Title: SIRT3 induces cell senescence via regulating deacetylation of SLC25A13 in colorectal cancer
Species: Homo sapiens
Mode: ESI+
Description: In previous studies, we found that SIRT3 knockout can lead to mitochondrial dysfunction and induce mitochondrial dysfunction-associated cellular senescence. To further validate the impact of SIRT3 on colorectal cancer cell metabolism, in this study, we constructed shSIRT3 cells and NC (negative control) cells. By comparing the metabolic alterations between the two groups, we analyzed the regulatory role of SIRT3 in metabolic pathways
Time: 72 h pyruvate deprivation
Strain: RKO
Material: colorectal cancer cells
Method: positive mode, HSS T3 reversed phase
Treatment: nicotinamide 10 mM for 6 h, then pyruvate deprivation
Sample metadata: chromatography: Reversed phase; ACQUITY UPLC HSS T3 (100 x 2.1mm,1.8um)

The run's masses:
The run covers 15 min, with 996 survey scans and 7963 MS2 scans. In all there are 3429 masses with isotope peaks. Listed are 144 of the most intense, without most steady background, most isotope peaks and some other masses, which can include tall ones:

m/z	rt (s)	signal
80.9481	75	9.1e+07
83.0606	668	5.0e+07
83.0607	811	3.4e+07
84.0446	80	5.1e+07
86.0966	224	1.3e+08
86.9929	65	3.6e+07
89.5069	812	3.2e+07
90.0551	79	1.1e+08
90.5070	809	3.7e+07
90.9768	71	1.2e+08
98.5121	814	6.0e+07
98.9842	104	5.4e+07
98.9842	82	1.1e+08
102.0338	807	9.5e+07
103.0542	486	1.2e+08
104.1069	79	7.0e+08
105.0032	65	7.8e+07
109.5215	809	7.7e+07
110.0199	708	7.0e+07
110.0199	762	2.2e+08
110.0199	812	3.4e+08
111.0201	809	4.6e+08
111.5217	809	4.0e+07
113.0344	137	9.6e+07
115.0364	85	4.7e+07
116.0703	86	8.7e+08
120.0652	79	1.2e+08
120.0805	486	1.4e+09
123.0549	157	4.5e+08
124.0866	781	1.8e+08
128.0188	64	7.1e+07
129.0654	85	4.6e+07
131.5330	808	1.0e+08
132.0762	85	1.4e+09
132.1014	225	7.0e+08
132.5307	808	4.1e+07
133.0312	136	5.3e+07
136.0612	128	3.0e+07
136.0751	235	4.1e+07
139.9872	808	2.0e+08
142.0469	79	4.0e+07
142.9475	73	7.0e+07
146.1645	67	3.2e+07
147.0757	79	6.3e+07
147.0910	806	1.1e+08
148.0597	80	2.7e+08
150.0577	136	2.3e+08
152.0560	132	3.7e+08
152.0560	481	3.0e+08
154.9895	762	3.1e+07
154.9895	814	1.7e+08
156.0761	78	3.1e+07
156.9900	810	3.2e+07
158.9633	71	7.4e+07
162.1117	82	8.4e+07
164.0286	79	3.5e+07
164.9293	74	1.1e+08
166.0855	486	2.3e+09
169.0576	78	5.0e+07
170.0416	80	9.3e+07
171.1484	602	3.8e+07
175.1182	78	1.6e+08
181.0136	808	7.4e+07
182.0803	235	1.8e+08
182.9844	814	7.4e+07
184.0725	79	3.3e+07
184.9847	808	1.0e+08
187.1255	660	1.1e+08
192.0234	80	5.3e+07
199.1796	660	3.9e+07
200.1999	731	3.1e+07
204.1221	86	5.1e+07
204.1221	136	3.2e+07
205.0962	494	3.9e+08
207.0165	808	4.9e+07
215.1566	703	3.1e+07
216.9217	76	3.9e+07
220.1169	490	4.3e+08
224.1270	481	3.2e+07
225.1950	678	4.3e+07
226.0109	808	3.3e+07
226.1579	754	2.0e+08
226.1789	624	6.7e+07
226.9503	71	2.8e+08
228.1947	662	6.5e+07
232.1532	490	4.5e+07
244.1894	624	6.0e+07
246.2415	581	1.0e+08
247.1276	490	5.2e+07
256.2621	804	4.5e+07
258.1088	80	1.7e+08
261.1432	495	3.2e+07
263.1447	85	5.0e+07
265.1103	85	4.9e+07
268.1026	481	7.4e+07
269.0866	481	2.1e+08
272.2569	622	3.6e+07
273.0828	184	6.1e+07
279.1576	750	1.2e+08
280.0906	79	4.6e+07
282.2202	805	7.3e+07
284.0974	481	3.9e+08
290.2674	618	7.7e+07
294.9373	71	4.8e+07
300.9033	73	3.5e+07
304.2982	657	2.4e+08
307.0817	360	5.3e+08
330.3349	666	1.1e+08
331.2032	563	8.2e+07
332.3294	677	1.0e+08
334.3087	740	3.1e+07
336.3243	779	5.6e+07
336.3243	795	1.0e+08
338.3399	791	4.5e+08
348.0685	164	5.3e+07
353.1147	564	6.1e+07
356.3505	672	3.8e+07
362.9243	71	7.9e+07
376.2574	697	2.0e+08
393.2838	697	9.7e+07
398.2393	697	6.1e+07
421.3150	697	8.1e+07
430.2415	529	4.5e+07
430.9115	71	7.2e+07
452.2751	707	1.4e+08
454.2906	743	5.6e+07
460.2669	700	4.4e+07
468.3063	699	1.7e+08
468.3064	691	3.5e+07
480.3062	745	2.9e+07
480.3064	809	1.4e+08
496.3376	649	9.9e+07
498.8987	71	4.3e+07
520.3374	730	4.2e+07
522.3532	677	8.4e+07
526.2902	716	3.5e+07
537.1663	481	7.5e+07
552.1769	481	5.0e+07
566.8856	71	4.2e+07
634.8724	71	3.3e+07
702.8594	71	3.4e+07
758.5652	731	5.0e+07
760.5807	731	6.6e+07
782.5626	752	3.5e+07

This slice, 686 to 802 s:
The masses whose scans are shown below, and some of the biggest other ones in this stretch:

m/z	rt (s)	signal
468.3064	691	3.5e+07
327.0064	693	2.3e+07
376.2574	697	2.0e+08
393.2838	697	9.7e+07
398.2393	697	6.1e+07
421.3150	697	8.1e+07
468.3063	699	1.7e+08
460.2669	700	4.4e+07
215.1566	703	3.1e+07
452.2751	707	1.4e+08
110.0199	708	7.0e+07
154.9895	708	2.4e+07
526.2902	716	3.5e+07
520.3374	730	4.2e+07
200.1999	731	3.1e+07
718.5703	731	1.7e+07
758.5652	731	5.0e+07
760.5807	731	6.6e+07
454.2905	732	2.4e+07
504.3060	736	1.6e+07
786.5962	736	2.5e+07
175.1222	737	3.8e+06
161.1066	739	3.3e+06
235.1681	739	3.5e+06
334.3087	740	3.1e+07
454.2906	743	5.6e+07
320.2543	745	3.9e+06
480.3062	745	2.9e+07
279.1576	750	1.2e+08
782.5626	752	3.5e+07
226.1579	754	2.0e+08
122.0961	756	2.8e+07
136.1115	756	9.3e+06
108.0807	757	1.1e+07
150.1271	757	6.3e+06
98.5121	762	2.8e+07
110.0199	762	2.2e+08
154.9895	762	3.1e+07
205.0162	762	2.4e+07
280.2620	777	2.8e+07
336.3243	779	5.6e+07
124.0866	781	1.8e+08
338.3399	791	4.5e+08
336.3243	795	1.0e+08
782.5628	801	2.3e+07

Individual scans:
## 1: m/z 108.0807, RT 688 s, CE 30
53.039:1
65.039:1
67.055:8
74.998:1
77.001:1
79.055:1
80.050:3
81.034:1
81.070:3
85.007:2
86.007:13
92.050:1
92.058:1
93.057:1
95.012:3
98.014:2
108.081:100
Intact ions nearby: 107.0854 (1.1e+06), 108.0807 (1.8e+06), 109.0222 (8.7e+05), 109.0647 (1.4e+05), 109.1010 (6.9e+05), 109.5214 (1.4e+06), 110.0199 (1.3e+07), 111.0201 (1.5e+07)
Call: Ion formula probably C7H10N+. The call may need more than this one scan.

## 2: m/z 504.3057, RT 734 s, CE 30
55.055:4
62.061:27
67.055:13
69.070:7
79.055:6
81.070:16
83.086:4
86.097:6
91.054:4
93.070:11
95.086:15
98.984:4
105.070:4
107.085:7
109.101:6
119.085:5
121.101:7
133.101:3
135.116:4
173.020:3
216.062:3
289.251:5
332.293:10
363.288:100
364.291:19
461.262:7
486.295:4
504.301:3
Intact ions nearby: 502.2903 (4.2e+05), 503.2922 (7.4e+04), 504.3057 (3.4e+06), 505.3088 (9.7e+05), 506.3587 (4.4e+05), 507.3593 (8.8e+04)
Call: Ion formula C25H47NO7P+; adduct and structure open.

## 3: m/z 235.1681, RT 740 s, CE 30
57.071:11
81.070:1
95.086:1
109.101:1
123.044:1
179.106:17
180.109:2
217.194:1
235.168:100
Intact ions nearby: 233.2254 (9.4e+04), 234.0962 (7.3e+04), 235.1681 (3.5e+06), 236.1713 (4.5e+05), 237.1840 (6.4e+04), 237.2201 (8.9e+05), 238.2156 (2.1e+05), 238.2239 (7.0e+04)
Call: [M+H]+ of C15H22O2, probably 3,5-Ditert-butyl-4-hydroxybenzaldehyde, CC(C)(C)c1cc(C=O)cc(C(C)(C)C)c1O. Confidence 0.88.
Peaks:
- 57.071 C4H9+ (piece *C(C)(C)C)
- 81.070 C6H9+
- 95.086 C7H11+
- 179.106 C11H15O2+ (piece *c1cc(C=O)cc(C(C)(C)C)c1O)
- 235.168 C15H23O2+ precursor
Candidates for C15H22O2 [M+H]+, with the chance of each:
- 3,5-Ditert-butyl-4-hydroxybenzaldehyde, CC(C)(C)c1cc(C=O)cc(C(C)(C)C)c1O, p=88%
- 3,5-Di-tert-butylsalicylaldehyde, CC(C)(C)c1cc(C=O)c(O)c(C(C)(C)C)c1, p=6%
- none of these, p=6%

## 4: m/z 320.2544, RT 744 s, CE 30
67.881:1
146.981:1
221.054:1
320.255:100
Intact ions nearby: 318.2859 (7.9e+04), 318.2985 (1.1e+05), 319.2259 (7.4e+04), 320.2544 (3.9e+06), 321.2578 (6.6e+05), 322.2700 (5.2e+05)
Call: Ion formula C18H35NNaO2+; adduct and structure open. Another ion of the same compound would help confirm this.

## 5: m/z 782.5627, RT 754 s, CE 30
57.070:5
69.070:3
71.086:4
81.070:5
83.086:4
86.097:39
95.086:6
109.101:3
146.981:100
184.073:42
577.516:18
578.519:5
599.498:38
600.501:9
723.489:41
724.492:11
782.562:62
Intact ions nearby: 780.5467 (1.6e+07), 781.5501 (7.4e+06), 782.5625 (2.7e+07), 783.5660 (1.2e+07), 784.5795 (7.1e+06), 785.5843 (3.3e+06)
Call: Ion formula probably C42H82NNaO8P+. Confidence 0.64. Likely class: Glycerophospholipids.
Peaks:
- 57.070 C4H9+
- 71.086 C5H11+
- 81.070 C6H9+
- 83.086 C6H11+
- 86.097 C5H12N+
- 95.086 C7H11+
- 146.981 C2H5NaO4P+
- 577.516 C35H70NaO4+
- 782.562 C42H82NNaO8P+ precursor

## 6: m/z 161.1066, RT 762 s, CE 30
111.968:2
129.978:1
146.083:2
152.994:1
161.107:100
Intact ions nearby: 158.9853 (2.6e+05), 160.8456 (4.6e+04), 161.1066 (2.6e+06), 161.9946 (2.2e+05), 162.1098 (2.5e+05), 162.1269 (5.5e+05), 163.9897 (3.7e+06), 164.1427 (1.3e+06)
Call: Ion formula probably C10H13N2+. A better scan would help confirm this.

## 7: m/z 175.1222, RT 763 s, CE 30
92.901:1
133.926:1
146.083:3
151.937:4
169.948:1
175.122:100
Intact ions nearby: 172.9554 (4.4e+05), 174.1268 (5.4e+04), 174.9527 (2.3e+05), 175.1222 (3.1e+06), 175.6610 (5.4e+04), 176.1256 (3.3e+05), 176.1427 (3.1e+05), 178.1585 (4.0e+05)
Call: Ion formula C11H15N2+; adduct and structure open. A better scan would help confirm this.

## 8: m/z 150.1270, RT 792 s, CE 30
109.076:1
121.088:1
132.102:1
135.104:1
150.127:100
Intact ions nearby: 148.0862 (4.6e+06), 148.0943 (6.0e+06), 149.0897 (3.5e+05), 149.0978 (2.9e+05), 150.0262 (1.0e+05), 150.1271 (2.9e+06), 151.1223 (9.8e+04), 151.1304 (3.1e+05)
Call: Ion formula C10H16N+; adduct and structure open. Confidence 0.99.
Peaks:
- 121.088 C8H11N+•
- 135.104 C9H13N+•
- 150.127 C10H16N+ precursor

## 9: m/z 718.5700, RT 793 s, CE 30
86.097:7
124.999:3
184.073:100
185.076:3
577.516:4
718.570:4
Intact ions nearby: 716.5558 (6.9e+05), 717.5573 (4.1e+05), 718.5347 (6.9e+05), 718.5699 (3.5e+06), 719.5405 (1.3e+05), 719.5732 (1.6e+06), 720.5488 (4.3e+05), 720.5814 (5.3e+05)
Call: Level 3: PC O-32:1 | C40H80NO7P | [M+H]+.
Peaks:
- 86.097 C5H12N+
- 184.073 C5H15NO4P+
- 718.570 C40H81NO7P+ precursor

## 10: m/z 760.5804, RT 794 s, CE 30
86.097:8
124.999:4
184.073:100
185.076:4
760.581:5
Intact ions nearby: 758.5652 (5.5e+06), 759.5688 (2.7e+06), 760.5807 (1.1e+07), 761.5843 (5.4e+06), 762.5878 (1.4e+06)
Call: PC 34:1, C42H82NO8P, [M+H]+; phosphatidylcholine by its class-specific fragments.
Peaks:
- 86.097 C5H12N+
- 184.073 C5H15NO4P+
- 760.581 C42H83NO8P+ precursor

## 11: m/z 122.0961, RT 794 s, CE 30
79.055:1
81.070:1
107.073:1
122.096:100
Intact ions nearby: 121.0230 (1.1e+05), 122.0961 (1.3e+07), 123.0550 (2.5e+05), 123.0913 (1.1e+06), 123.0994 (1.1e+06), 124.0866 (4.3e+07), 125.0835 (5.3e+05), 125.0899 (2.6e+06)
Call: Ion formula C8H12N+; adduct and structure open. Confidence 1.00.
Peaks:
- 79.055 C6H7+ loss of C2H5N
- 81.070 C6H9+ loss of C2H3N
- 107.073 C7H9N+•
- 122.096 C8H12N+ precursor

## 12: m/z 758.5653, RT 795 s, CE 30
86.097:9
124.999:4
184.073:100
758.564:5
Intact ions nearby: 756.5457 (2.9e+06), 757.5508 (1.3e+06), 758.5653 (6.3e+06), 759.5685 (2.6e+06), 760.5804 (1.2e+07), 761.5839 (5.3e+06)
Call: [M+H]+ of PC 34:2, C42H80NO8P (rule-based lipid annotation).
Peaks:
- 86.097 C5H12N+
- 184.073 C5H15NO4P+
- 758.564 C42H81NO8P+ precursor

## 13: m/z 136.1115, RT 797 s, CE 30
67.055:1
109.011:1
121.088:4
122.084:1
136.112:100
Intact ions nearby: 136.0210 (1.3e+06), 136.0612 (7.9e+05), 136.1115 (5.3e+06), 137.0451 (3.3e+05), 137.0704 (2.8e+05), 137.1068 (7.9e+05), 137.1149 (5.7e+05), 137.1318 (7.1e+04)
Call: Ion formula C9H14N+; adduct and structure open. Confidence 1.00.
Peaks:
- 67.055 C5H7+ loss of C4H7N
- 121.088 C8H11N+•
- 136.112 C9H14N+ precursor

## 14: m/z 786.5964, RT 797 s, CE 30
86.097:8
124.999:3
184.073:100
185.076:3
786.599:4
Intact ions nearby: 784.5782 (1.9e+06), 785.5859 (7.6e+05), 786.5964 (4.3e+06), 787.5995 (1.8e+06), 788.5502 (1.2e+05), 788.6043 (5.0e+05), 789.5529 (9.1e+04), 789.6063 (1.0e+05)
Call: phosphatidylcholine; PC 36:2; C44H84NO8P; [M+H]+. Sum composition; the individual chains are not resolved.
Peaks:
- 86.097 C5H12N+
- 184.073 C5H15NO4P+
- 786.599 C44H85NO8P+ precursor

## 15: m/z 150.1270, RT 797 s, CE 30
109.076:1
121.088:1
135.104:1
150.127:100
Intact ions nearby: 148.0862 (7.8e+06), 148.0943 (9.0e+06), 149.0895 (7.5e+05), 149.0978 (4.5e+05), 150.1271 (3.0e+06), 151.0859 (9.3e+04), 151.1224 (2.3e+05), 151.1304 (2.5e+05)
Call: Ion formula C10H16N+; adduct and structure open. Confidence 0.99.
Peaks:
- 121.088 C8H11N+•
- 135.104 C9H13N+•
- 150.127 C10H16N+ precursor

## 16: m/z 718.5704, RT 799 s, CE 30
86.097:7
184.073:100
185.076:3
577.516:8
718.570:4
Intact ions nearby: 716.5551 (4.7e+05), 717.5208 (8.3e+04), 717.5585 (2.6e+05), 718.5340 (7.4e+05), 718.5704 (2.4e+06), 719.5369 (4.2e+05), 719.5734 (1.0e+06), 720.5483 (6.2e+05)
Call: [M+H]+ of PC O-32:1, C40H80NO7P (rule-based lipid annotation).
Peaks:
- 86.097 C5H12N+
- 184.073 C5H15NO4P+
- 718.570 C40H81NO7P+ precursor

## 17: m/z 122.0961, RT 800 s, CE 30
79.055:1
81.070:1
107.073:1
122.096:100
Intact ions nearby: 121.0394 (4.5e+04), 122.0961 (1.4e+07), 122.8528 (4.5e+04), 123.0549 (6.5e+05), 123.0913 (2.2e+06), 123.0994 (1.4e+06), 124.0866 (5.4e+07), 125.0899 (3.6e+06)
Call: Ion formula C8H12N+; adduct and structure open. Confidence 1.00.
Peaks:
- 79.055 C6H7+ loss of C2H5N
- 81.070 C6H9+ loss of C2H3N
- 107.073 C7H9N+•
- 122.096 C8H12N+ precursor

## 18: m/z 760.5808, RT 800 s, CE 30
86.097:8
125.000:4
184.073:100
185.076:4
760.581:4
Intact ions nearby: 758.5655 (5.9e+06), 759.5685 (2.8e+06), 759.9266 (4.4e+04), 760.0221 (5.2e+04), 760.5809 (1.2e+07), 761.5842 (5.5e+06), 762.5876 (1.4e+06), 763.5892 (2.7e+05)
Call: Lipid: PC 34:1 (C42H82NO8P, [M+H]+).
Peaks:
- 86.097 C5H12N+
- 184.073 C5H15NO4P+
- 760.581 C42H83NO8P+ precursor

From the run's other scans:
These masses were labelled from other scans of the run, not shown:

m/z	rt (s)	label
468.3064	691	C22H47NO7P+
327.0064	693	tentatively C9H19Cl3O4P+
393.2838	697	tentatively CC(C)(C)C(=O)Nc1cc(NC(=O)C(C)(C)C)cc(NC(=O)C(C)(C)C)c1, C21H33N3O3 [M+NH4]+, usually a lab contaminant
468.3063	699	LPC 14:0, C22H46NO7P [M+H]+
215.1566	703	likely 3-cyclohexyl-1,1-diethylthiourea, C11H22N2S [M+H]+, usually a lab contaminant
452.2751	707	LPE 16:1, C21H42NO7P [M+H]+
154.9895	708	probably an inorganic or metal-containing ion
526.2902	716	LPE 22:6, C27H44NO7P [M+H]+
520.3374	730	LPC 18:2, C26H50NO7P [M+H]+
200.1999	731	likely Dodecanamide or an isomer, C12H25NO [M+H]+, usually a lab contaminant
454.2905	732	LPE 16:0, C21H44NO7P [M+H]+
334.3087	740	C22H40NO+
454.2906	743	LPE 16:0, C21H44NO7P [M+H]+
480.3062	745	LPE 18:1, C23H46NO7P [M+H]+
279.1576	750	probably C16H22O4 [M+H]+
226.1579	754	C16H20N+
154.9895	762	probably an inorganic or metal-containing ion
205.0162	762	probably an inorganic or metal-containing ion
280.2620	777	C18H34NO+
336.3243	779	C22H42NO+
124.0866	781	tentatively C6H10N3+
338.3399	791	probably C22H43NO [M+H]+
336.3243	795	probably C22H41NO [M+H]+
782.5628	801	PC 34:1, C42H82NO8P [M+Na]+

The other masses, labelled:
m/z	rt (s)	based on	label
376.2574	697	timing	probably [M+H]+ of the molecule that gives 393.2838 (C21H33N3O3), usually a lab contaminant
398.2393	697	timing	probably [M+Na]+ of the molecule that gives 393.2838 (C21H33N3O3), usually a lab contaminant
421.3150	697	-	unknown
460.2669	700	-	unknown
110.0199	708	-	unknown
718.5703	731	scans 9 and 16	PC O-32:1, C40H80NO7P [M+H]+
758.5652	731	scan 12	PC 34:2, C42H80NO8P [M+H]+
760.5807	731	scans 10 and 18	PC 34:1, C42H82NO8P [M+H]+
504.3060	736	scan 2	probably C25H47NO7P+
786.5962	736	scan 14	PC 36:2, C44H84NO8P [M+H]+
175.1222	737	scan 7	probably C11H15N2+
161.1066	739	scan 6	tentatively C10H13N2+
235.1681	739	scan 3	likely 3,5-Ditert-butyl-4-hydroxybenzaldehyde, C15H22O2 [M+H]+, usually a lab contaminant
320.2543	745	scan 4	probably C18H35NNaO2+
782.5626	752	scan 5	tentatively C42H82NNaO8P+
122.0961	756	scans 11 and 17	C8H12N+
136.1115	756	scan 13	C9H14N+
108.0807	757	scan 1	tentatively C7H10N+
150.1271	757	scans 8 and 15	C10H16N+
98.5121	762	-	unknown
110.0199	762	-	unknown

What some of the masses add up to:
- At 697 s, 3 masses probably come from one molecule, tentatively CC(C)(C)C(=O)Nc1cc(NC(=O)C(C)(C)C)cc(NC(=O)C(C)(C)C)c1 (C21H33N3O3), usually a lab contaminant: 393.2838 [M+NH4]+, 376.2574 [M+H]+ and 398.2393 [M+Na]+.